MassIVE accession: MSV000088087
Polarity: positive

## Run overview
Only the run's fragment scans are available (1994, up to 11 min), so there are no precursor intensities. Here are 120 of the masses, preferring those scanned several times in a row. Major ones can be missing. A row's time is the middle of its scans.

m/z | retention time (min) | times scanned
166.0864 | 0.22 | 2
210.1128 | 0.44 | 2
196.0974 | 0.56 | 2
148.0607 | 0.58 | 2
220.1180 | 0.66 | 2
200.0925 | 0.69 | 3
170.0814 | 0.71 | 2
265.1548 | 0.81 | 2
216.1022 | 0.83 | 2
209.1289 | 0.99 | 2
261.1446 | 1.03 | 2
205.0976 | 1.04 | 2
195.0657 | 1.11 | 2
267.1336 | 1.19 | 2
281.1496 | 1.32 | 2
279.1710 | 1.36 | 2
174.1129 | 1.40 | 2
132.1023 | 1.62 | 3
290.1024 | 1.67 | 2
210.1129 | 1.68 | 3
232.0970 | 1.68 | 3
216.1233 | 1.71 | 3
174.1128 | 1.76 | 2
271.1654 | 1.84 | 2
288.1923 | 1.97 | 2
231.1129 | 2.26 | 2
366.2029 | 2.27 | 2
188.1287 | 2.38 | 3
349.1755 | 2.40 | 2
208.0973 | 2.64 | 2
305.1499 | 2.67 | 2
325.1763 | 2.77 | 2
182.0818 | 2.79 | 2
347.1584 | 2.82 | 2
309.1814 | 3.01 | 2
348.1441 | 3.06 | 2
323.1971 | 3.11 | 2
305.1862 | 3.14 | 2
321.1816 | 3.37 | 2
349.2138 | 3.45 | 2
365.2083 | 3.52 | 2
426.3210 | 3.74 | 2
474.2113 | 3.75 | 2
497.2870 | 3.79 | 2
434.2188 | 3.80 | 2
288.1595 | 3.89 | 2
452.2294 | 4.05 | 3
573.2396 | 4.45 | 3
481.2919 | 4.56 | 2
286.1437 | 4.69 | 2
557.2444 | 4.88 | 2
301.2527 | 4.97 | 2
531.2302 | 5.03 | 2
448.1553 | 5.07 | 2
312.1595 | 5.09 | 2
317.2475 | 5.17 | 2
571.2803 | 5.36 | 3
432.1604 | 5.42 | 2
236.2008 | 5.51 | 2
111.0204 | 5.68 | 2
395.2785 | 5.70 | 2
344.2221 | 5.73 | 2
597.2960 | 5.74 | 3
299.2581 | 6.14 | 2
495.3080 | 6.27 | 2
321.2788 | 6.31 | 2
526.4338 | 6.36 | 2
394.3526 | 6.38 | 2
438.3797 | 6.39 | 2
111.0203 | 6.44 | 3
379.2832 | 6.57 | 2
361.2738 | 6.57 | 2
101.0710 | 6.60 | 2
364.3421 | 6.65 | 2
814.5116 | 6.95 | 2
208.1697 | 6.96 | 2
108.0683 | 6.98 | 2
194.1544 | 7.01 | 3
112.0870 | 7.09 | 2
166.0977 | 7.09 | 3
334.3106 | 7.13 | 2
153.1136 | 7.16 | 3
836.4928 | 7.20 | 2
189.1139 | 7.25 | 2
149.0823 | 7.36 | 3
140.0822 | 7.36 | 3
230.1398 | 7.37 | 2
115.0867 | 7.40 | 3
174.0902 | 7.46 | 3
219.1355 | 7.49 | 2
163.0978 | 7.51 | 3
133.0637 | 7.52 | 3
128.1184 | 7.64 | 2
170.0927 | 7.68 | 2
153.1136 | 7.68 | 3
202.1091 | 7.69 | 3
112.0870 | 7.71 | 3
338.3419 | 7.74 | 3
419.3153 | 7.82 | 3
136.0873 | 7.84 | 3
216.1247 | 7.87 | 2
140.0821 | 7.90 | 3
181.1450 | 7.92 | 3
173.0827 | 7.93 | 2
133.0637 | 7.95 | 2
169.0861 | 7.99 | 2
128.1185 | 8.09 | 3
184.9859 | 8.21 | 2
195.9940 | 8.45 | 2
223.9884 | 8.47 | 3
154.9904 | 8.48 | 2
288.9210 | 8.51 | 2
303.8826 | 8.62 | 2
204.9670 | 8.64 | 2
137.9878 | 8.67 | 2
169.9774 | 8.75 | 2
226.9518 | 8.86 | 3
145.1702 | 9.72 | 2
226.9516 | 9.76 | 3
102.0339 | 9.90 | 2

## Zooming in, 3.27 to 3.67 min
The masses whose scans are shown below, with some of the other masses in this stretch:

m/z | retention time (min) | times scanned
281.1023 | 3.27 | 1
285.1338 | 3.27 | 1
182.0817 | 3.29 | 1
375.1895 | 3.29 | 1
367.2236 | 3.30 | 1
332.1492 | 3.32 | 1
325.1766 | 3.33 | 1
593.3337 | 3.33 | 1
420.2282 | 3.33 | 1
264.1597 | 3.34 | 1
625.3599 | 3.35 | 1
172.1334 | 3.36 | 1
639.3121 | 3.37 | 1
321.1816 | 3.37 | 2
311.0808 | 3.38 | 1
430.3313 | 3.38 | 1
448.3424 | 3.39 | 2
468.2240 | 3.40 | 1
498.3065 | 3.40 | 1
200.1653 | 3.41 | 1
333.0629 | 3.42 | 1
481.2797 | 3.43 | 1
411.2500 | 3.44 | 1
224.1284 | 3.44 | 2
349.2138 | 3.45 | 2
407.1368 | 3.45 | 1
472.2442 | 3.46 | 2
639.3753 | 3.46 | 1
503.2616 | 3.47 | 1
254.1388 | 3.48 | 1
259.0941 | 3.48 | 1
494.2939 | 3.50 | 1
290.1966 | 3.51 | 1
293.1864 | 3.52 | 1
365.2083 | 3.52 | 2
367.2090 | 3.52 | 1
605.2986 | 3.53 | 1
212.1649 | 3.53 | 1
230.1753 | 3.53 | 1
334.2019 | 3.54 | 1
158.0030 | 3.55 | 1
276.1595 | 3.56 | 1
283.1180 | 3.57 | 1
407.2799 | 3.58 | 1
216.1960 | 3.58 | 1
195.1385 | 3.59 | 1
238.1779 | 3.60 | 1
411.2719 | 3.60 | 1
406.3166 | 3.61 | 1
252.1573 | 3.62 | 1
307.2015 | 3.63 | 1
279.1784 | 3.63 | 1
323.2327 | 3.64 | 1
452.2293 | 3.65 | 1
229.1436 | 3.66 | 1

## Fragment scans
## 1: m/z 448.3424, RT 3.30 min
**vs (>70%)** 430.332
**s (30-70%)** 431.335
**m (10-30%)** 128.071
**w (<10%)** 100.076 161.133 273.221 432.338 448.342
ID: The ion is C27H46NO4+. Class: Steroids and steroid derivatives.
Peaks: 100.076: C5H10NO+; 128.071: C6H10NO2+; 273.221: C19H29O+; 430.332: C27H44NO3+; 448.342: C27H46NO4+ (precursor)

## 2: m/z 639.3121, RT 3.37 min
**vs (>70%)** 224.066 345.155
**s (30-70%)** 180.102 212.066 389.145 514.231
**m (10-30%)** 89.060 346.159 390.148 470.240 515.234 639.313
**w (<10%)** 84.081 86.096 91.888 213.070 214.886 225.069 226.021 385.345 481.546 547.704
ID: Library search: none. Formula: undetermined. By mass alone: 89.060 C4H9O2+, 86.096 C5H12N+, 84.081 C5H10N+. Commonly read as 89.060 (polyethylene glycol unit), though other structures fit.

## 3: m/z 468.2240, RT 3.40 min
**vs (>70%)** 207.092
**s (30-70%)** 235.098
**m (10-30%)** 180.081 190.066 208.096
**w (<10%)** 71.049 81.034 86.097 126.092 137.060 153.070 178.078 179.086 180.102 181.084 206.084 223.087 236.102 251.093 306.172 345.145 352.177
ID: [M+H]+ of C24H29N5O5; a weak lead is CCCCC(=O)N(Cc1ccc(-c2ccccc2-c2nn[nH]n2)cc1)C(C(=O)O)C(C)C(O)O or something close to it. Class: Carboxylic acids and derivatives.
Peaks: 86.097: C5H12N+; 179.086: C14H11+; 180.081: C13H10N+; 180.102: C10H14NO2+; 190.066: C14H8N+; 207.092: C14H11N2+; 223.087: C14H11N2O+; 235.098: C14H11N4+; 306.172: C18H20N5+; 345.145: C18H21N2O5+; 352.177: C19H22N5O2+

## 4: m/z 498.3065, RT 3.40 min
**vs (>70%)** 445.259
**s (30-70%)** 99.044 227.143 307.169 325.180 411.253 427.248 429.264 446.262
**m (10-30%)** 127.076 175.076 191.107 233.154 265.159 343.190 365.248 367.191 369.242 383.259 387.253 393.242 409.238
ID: Likely formula C26H40O8 ([M+NH4]+, ion C26H44NO8+).
Peaks: 99.044: C5H7O2+; 127.076: C7H11O2+; 175.076: C11H11O2+; 191.107: C12H15O2+; 227.143: C16H19O+; 233.154: C15H21O2+; 265.159: C19H21O+; 365.248: C25H33O2+; 367.191: C23H27O4+; 369.242: C24H33O3+; 383.259: C25H35O3+; 387.253: C24H35O4+; 409.238: C26H33O4+; 427.248: C26H35O5+; 445.259: C26H37O6+

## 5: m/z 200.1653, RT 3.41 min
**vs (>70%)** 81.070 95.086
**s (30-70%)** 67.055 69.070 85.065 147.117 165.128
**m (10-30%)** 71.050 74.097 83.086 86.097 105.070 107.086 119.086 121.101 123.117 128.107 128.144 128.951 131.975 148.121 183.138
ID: The ion is C11H22NO2+.
Peaks: 67.055: C5H7+; 69.070: C5H9+; 71.050: C4H7O+; 81.070: C6H9+; 83.086: C6H11+; 85.065: C5H9O+; 95.086: C7H11+; 105.070: C8H9+; 107.086: C8H11+; 119.086: C9H11+; 121.101: C9H13+; 123.117: C9H15+; 147.117: C11H15+; 165.128: C11H17O+; 183.138: C11H19O2+

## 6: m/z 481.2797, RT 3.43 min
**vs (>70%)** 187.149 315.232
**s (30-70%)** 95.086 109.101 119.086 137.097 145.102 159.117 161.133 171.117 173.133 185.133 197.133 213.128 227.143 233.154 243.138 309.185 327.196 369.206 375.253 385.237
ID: Ion formula probably C26H41O8+.
Peaks: 95.086: C7H11+; 109.101: C8H13+; 119.086: C9H11+; 137.097: C9H13O+; 145.102: C11H13+; 159.117: C12H15+; 161.133: C12H17+; 171.117: C13H15+; 173.133: C13H17+; 185.133: C14H17+; 187.149: C14H19+; 197.133: C15H17+; 213.128: C15H17O+; 227.143: C16H19O+; 233.154: C15H21O2+; 243.138: C16H19O2+; 315.232: C21H31O2+; 369.206: C23H29O4+; 375.253: C23H35O4+; 385.237: C24H33O4+

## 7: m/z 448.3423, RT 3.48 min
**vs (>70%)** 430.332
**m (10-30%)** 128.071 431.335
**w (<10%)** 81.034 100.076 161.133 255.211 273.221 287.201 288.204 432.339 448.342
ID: The ion is C27H46NO4+. Class: Steroids and steroid derivatives.
Peaks: 128.071: C6H10NO2+; 273.221: C19H29O+; 287.201: C19H27O2+; 430.332: C27H44NO3+; 448.342: C27H46NO4+ (precursor)

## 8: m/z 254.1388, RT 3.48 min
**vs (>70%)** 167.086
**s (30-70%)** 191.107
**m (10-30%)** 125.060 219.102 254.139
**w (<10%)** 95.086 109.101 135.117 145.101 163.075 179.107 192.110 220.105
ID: Likely formula C13H16O4 ([M+NH4]+, ion C13H20NO4+).

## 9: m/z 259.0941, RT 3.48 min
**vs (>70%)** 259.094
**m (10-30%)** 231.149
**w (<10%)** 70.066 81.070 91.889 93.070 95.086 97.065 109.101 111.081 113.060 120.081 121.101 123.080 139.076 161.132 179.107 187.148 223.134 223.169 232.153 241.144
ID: Appears at about the same time as scan 8, and together they fit one molecule, C13H16O4, as [M+NH4]+ there and [M+Na]+ here. Without that clue: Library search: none. Formula: undetermined. By mass alone: 139.076 C8H11O2+, 123.080 C8H11O+, 121.101 C9H13+, 120.081 C8H10N+, 113.060 C6H9O2+, 111.081 C7H11O+, 109.101 C8H13+, 97.065 C6H9O+, 95.086 C7H11+, 93.070 C7H9+, 81.070 C6H9+, 70.066 C4H8N+. Commonly read as 120.081 (phenylalanine immonium), 70.066 (proline immonium), though other structures fit.

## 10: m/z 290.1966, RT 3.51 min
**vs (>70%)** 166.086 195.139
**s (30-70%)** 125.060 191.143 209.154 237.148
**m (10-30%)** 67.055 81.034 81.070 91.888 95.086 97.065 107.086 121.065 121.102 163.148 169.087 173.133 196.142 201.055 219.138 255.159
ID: Likely formula C14H24O5 ([M+NH4]+, ion C14H28NO5+).
Peaks: 67.055: C5H7+; 81.034: C5H5O+; 81.070: C6H9+; 95.086: C7H11+; 97.065: C6H9O+; 107.086: C8H11+; 121.065: C8H9O+; 121.102: C9H13+; 125.060: C7H9O2+; 163.148: C12H19+; 173.133: C13H17+; 191.143: C13H19O+; 195.139: C12H19O2+; 209.154: C13H21O2+; 219.138: C14H19O2+; 237.148: C14H21O3+; 255.159: C14H23O4+

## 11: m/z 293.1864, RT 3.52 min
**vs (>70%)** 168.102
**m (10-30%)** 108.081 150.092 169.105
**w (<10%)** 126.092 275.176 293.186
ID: The ion is C16H25N2O3+.
Peaks: 108.081: C7H10N+; 126.092: C7H12NO+; 150.092: C9H12NO+; 168.102: C9H14NO2+; 275.176: C16H23N2O2+; 293.186: C16H25N2O3+ (precursor)

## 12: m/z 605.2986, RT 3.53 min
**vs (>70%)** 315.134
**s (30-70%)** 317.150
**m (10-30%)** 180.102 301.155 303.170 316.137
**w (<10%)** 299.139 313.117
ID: The ion is C33H41N4O7+. Class: Tetrapyrroles and derivatives.
Peaks: 180.102: C10H14NO2+; 301.155: C17H21N2O3+; 303.170: C17H23N2O3+; 313.117: C17H17N2O4+; 315.134: C17H19N2O4+; 317.150: C17H21N2O4+

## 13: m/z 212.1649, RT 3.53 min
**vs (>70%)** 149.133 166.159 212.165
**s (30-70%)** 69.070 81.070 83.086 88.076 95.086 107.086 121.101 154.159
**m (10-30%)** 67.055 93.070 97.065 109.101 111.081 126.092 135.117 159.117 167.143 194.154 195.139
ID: The ion is C12H22NO2+.
Peaks: 67.055: C5H7+; 69.070: C5H9+; 81.070: C6H9+; 83.086: C6H11+; 88.076: C4H10NO+; 93.070: C7H9+; 95.086: C7H11+; 97.065: C6H9O+; 107.086: C8H11+; 109.101: C8H13+; 111.081: C7H11O+; 121.101: C9H13+; 126.092: C7H12NO+; 135.117: C10H15+; 149.133: C11H17+; 154.159: C10H20N+; 159.117: C12H15+; 166.159: C11H20N+; 167.143: C11H19O+; 194.154: C12H20NO+; 195.139: C12H19O2+; 212.165: C12H22NO2+ (precursor)

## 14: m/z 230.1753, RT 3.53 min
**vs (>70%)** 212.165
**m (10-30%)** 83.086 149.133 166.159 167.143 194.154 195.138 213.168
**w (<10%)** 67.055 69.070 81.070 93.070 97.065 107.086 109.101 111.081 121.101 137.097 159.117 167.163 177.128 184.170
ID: Likely formula C12H23NO3 ([M+H]+, ion C12H24NO3+). Class: Fatty Acyls.
Candidates for C12H23NO3 [M+H]+, with the chance of each: 12-amino-12-oxododecanoic acid, NC(=O)CCCCCCCCCCC(=O)O (in silico) (0.21); other (0.79)
Peaks: 67.055: C5H7+; 69.070: C5H9+; 81.070: C6H9+; 83.086: C6H11+; 93.070: C7H9+; 97.065: C6H9O+; 107.086: C8H11+; 109.101: C8H13+; 121.101: C9H13+; 149.133: C11H17+; 159.117: C12H15+; 166.159: C11H20N+; 167.143: C11H19O+; 177.128: C12H17O+; 184.170: C11H22NO+; 194.154: C12H20NO+; 195.138: C12H19O2+; 212.165: C12H22NO2+

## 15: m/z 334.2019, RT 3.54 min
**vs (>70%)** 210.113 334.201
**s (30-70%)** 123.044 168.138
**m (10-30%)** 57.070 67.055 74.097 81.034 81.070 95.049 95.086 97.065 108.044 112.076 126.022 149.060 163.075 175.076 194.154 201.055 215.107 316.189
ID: The ion is C19H28NO4+.
Peaks: 57.070: C4H9+; 67.055: C5H7+; 74.097: C4H12N+; 81.034: C5H5O+; 81.070: C6H9+; 95.049: C6H7O+; 95.086: C7H11+; 97.065: C6H9O+; 108.044: C6H6NO+; 112.076: C6H10NO+; 123.044: C7H7O2+; 149.060: C9H9O2+; 163.075: C10H11O2+; 168.138: C10H18NO+; 175.076: C11H11O2+; 194.154: C12H20NO+; 210.113: C11H16NO3+; 215.107: C14H15O2+; 334.201: C19H28NO4+ (precursor)

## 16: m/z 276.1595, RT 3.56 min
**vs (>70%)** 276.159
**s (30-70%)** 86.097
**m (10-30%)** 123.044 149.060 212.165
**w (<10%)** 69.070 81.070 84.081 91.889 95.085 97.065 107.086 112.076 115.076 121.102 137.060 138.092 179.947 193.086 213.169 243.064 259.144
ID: Likely formula C16H21NO3 ([M+H]+, ion C16H22NO3+).
Candidates for C16H21NO3 [M+H]+, with the chance of each: O=C(C=CCCc1ccc(O)c(O)c1)N1CCCCC1 (in silico) (0.21); other (0.79)
Peaks: 69.070: C5H9+; 81.070: C6H9+; 84.081: C5H10N+; 86.097: C5H12N+; 95.085: C7H11+; 97.065: C6H9O+; 107.086: C8H11+; 112.076: C6H10NO+; 115.076: C6H11O2+; 121.102: C9H13+; 123.044: C7H7O2+; 137.060: C8H9O2+; 138.092: C8H12NO+; 149.060: C9H9O2+; 193.086: C11H13O3+; 276.159: C16H22NO3+ (precursor)

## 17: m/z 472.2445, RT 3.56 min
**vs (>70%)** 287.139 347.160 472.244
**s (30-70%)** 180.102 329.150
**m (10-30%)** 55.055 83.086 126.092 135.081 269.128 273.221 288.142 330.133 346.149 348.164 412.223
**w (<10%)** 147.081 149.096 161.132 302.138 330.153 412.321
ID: Likely formula C25H33N3O6 ([M+H]+, ion C25H34N3O6+). Class: Tetrapyrroles and derivatives.
Peaks: 55.055: C4H7+; 83.086: C6H11+; 126.092: C7H12NO+; 135.081: C9H11O+; 147.081: C10H11O+; 149.096: C10H13O+; 161.132: C12H17+; 180.102: C10H14NO2+; 269.128: C16H17N2O2+; 273.221: C19H29O+; 287.139: C16H19N2O3+; 302.138: C17H20NO4+; 329.150: C18H21N2O4+; 330.133: C18H20NO5+; 347.160: C18H23N2O5+; 412.223: C23H30N3O4+; 472.244: C25H34N3O6+ (precursor)

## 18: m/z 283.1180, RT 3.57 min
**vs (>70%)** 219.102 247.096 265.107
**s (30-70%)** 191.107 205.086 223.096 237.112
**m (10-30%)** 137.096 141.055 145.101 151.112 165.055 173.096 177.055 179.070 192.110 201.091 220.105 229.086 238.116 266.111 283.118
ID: Likely formula C14H18O6 ([M+H]+, ion C14H19O6+).
Peaks: 137.096: C9H13O+; 141.055: C7H9O3+; 145.101: C11H13+; 151.112: C10H15O+; 165.055: C9H9O3+; 173.096: C12H13O+; 177.055: C10H9O3+; 179.070: C10H11O3+; 191.107: C12H15O2+; 201.091: C13H13O2+; 205.086: C12H13O3+; 219.102: C13H15O3+; 223.096: C12H15O4+; 229.086: C14H13O3+; 237.112: C13H17O4+; 247.096: C14H15O4+; 265.107: C14H17O5+; 283.118: C14H19O6+ (precursor)

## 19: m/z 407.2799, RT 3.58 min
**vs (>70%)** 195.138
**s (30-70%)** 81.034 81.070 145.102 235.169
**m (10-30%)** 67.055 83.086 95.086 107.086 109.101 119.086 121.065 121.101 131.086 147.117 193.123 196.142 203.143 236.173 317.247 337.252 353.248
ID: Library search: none. Formula: undetermined. Losses from the precursor: 3 H2O to 353.248. By mass alone: 147.117 C11H15+, 145.102 C11H13+, 131.086 C10H11+, 121.101 C9H13+, 121.065 C8H9O+, 119.086 C9H11+, 109.101 C8H13+, 107.086 C8H11+, 95.086 C7H11+, 83.086 C6H11+, 81.070 C6H9+, 81.034 C5H5O+, 67.055 C5H7+.

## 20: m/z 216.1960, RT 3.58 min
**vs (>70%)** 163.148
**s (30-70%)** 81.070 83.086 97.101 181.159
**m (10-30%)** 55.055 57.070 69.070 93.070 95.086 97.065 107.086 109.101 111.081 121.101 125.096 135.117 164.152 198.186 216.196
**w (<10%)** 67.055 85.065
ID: The ion is C12H26NO2+. Class: Fatty Acyls.
Peaks: 55.055: C4H7+; 57.070: C4H9+; 67.055: C5H7+; 69.070: C5H9+; 81.070: C6H9+; 83.086: C6H11+; 85.065: C5H9O+; 93.070: C7H9+; 95.086: C7H11+; 97.065: C6H9O+; 97.101: C7H13+; 107.086: C8H11+; 109.101: C8H13+; 111.081: C7H11O+; 121.101: C9H13+; 135.117: C10H15+; 163.148: C12H19+; 181.159: C12H21O+; 198.186: C12H24NO+; 216.196: C12H26NO2+ (precursor)

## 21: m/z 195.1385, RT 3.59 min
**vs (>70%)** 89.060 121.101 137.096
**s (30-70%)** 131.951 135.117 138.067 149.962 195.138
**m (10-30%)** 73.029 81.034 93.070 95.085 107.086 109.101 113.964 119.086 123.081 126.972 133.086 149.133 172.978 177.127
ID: The ion is C12H19O2+.
Peaks: 73.029: C3H5O2+; 81.034: C5H5O+; 93.070: C7H9+; 95.085: C7H11+; 107.086: C8H11+; 109.101: C8H13+; 119.086: C9H11+; 121.101: C9H13+; 123.081: C8H11O+; 135.117: C10H15+; 137.096: C9H13O+; 149.133: C11H17+; 177.127: C12H17O+; 195.138: C12H19O2+ (precursor)

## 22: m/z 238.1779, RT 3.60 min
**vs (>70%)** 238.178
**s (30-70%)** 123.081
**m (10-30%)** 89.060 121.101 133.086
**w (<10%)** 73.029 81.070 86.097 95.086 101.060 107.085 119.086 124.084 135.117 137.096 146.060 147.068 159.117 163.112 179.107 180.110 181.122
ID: The ion is C12H25NNaO2+. Another ion of the same compound would help confirm this.
Peaks: 73.029: C3H5O2+; 81.070: C6H9+; 86.097: C5H12N+; 95.086: C7H11+; 101.060: C5H9O2+; 107.085: C8H11+; 119.086: C9H11+; 121.101: C9H13+; 123.081: C8H11O+; 135.117: C10H15+; 137.096: C9H13O+; 238.178: C12H25NNaO2+ (precursor)

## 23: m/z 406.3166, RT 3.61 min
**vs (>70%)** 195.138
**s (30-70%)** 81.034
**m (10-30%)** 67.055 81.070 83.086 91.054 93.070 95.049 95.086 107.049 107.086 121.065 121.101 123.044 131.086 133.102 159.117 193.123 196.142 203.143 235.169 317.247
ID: Likely formula C21H40O6 ([M+NH4]+, ion C21H44NO6+).
Peaks: 67.055: C5H7+; 81.034: C5H5O+; 81.070: C6H9+; 83.086: C6H11+; 91.054: C7H7+; 93.070: C7H9+; 95.049: C6H7O+; 95.086: C7H11+; 107.049: C7H7O+; 107.086: C8H11+; 121.065: C8H9O+; 121.101: C9H13+; 123.044: C7H7O2+; 131.086: C10H11+; 133.102: C10H13+; 159.117: C12H15+; 193.123: C12H17O2+; 195.138: C12H19O2+; 203.143: C14H19O+; 317.247: C21H33O2+

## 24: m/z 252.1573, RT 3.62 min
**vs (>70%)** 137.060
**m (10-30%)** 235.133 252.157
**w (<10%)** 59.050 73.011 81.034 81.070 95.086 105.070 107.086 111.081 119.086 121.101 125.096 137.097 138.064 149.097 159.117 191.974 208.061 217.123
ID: The ion is C12H23NNaO3+. Another ion of the same compound would help confirm this.
Peaks: 59.050: C3H7O+; 81.034: C5H5O+; 81.070: C6H9+; 95.086: C7H11+; 105.070: C8H9+; 107.086: C8H11+; 111.081: C7H11O+; 119.086: C9H11+; 121.101: C9H13+; 137.060: C8H9O2+; 137.097: C9H13O+; 159.117: C12H15+; 252.157: C12H23NNaO3+ (precursor)

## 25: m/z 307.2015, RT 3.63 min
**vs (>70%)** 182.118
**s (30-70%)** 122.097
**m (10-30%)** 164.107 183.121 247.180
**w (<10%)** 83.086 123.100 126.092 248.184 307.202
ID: Ion formula probably C17H27N2O3+.
Peaks: 83.086: C6H11+; 122.097: C8H12N+; 126.092: C7H12NO+; 164.107: C10H14NO+; 182.118: C10H16NO2+; 247.180: C15H23N2O+; 307.202: C17H27N2O3+ (precursor)

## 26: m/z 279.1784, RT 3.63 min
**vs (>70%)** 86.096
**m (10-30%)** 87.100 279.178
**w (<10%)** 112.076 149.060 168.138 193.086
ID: Tentatively O=C(CCCCc1ccc(O)c(O)c1)N1CCCCC1 (C16H23NO3, [M+H]+). The selected precursor is its M+1 isotope peak.

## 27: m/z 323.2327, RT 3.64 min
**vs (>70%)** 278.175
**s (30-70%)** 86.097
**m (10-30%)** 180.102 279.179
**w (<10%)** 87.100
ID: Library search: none. Tentative formulas, best first: C18H31N2O3+ 0.85. Top candidate: [M+H]+ of C18H30N2O3. Under C18H31N2O3+: assigned ions: 278.175 C16H24NO3+, 180.102 C10H14NO2+, 86.097 C5H12N+. Losses from the precursor: C2H7N to 278.175.

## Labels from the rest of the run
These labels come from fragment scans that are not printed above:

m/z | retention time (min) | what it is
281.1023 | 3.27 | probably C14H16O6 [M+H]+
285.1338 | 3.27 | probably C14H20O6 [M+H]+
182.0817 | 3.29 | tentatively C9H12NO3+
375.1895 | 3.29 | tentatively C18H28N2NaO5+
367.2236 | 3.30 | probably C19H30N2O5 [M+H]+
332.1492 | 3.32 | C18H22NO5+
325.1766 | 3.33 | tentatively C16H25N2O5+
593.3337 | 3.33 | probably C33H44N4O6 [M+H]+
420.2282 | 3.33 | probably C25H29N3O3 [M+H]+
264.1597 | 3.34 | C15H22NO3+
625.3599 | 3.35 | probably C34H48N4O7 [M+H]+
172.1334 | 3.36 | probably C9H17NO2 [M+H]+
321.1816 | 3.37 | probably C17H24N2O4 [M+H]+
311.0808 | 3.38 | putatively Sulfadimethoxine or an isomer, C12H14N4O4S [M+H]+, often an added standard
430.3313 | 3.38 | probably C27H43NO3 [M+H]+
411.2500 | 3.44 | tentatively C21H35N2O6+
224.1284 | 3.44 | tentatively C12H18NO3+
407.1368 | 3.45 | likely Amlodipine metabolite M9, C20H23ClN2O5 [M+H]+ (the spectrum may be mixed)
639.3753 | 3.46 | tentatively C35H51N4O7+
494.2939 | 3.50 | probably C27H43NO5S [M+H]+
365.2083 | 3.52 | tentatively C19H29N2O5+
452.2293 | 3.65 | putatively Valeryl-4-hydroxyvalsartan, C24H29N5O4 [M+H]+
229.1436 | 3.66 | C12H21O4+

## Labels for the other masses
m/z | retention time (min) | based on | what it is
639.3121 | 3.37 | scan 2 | unknown
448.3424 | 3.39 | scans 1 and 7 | C27H46NO4+
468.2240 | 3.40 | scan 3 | tentatively CCCCC(=O)N(Cc1ccc(-c2ccccc2-c2nn[nH]n2)cc1)C(C(=O)O)C(C)C(O)O or an isomer, C24H29N5O5 [M+H]+
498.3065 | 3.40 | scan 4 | probably C26H40O8 [M+NH4]+
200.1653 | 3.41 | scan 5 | C11H22NO2+
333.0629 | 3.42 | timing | probably [M+Na]+ of the molecule that gives 311.0808 (putatively Sulfadimethoxine or an isomer), often an added standard
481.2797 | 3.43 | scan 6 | tentatively C26H41O8+
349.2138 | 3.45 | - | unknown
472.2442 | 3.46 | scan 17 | probably C25H33N3O6 [M+H]+
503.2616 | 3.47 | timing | probably [M+Na]+ of the molecule that gives 498.3065 (C26H40O8)
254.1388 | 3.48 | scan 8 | probably C13H16O4 [M+NH4]+
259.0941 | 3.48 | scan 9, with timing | probably [M+Na]+ of the molecule that gives 254.1388 (C13H16O4)
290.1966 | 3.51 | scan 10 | probably C14H24O5 [M+NH4]+
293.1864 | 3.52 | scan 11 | C16H25N2O3+
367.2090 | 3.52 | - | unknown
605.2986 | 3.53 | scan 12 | C33H41N4O7+
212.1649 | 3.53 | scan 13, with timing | probably [M+H-H2O]+ of the molecule that gives 230.1753 (C12H23NO3)
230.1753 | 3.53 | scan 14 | probably C12H23NO3 [M+H]+
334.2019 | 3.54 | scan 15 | C19H28NO4+
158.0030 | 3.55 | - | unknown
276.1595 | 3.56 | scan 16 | probably C16H21NO3 [M+H]+
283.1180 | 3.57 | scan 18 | probably C14H18O6 [M+H]+
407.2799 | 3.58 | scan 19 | unknown
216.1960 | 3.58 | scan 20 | C12H26NO2+
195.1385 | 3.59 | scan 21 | C12H19O2+
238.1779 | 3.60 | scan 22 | probably C12H25NNaO2+
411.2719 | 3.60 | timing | probably [M+Na]+ of the molecule that gives 406.3166 (C21H40O6)
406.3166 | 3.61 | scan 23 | probably C21H40O6 [M+NH4]+
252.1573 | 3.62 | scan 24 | probably C12H23NNaO3+
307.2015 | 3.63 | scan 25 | tentatively C17H27N2O3+
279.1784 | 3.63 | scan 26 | perhaps an isotope peak of C16H24NO3+
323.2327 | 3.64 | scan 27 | unknown

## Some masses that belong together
- At 3.38 min, 2 masses probably come from one molecule, putatively Sulfadimethoxine or an isomer (C12H14N4O4S), often an added standard: 311.0808 [M+H]+ and 333.0629 [M+Na]+.
- At 3.40 min, 2 masses probably come from one molecule, C26H40O8: 498.3065 [M+NH4]+ and 503.2616 [M+Na]+.
- At 3.48 min, 2 masses probably come from one molecule, C13H16O4: 254.1388 [M+NH4]+ and 259.0941 [M+Na]+.
- At 3.53 min, 2 masses probably come from one molecule, C12H23NO3: 230.1753 [M+H]+ and 212.1649 [M+H-H2O]+.
- At 3.61 min, 2 masses probably come from one molecule, C21H40O6: 406.3166 [M+NH4]+ and 411.2719 [M+Na]+.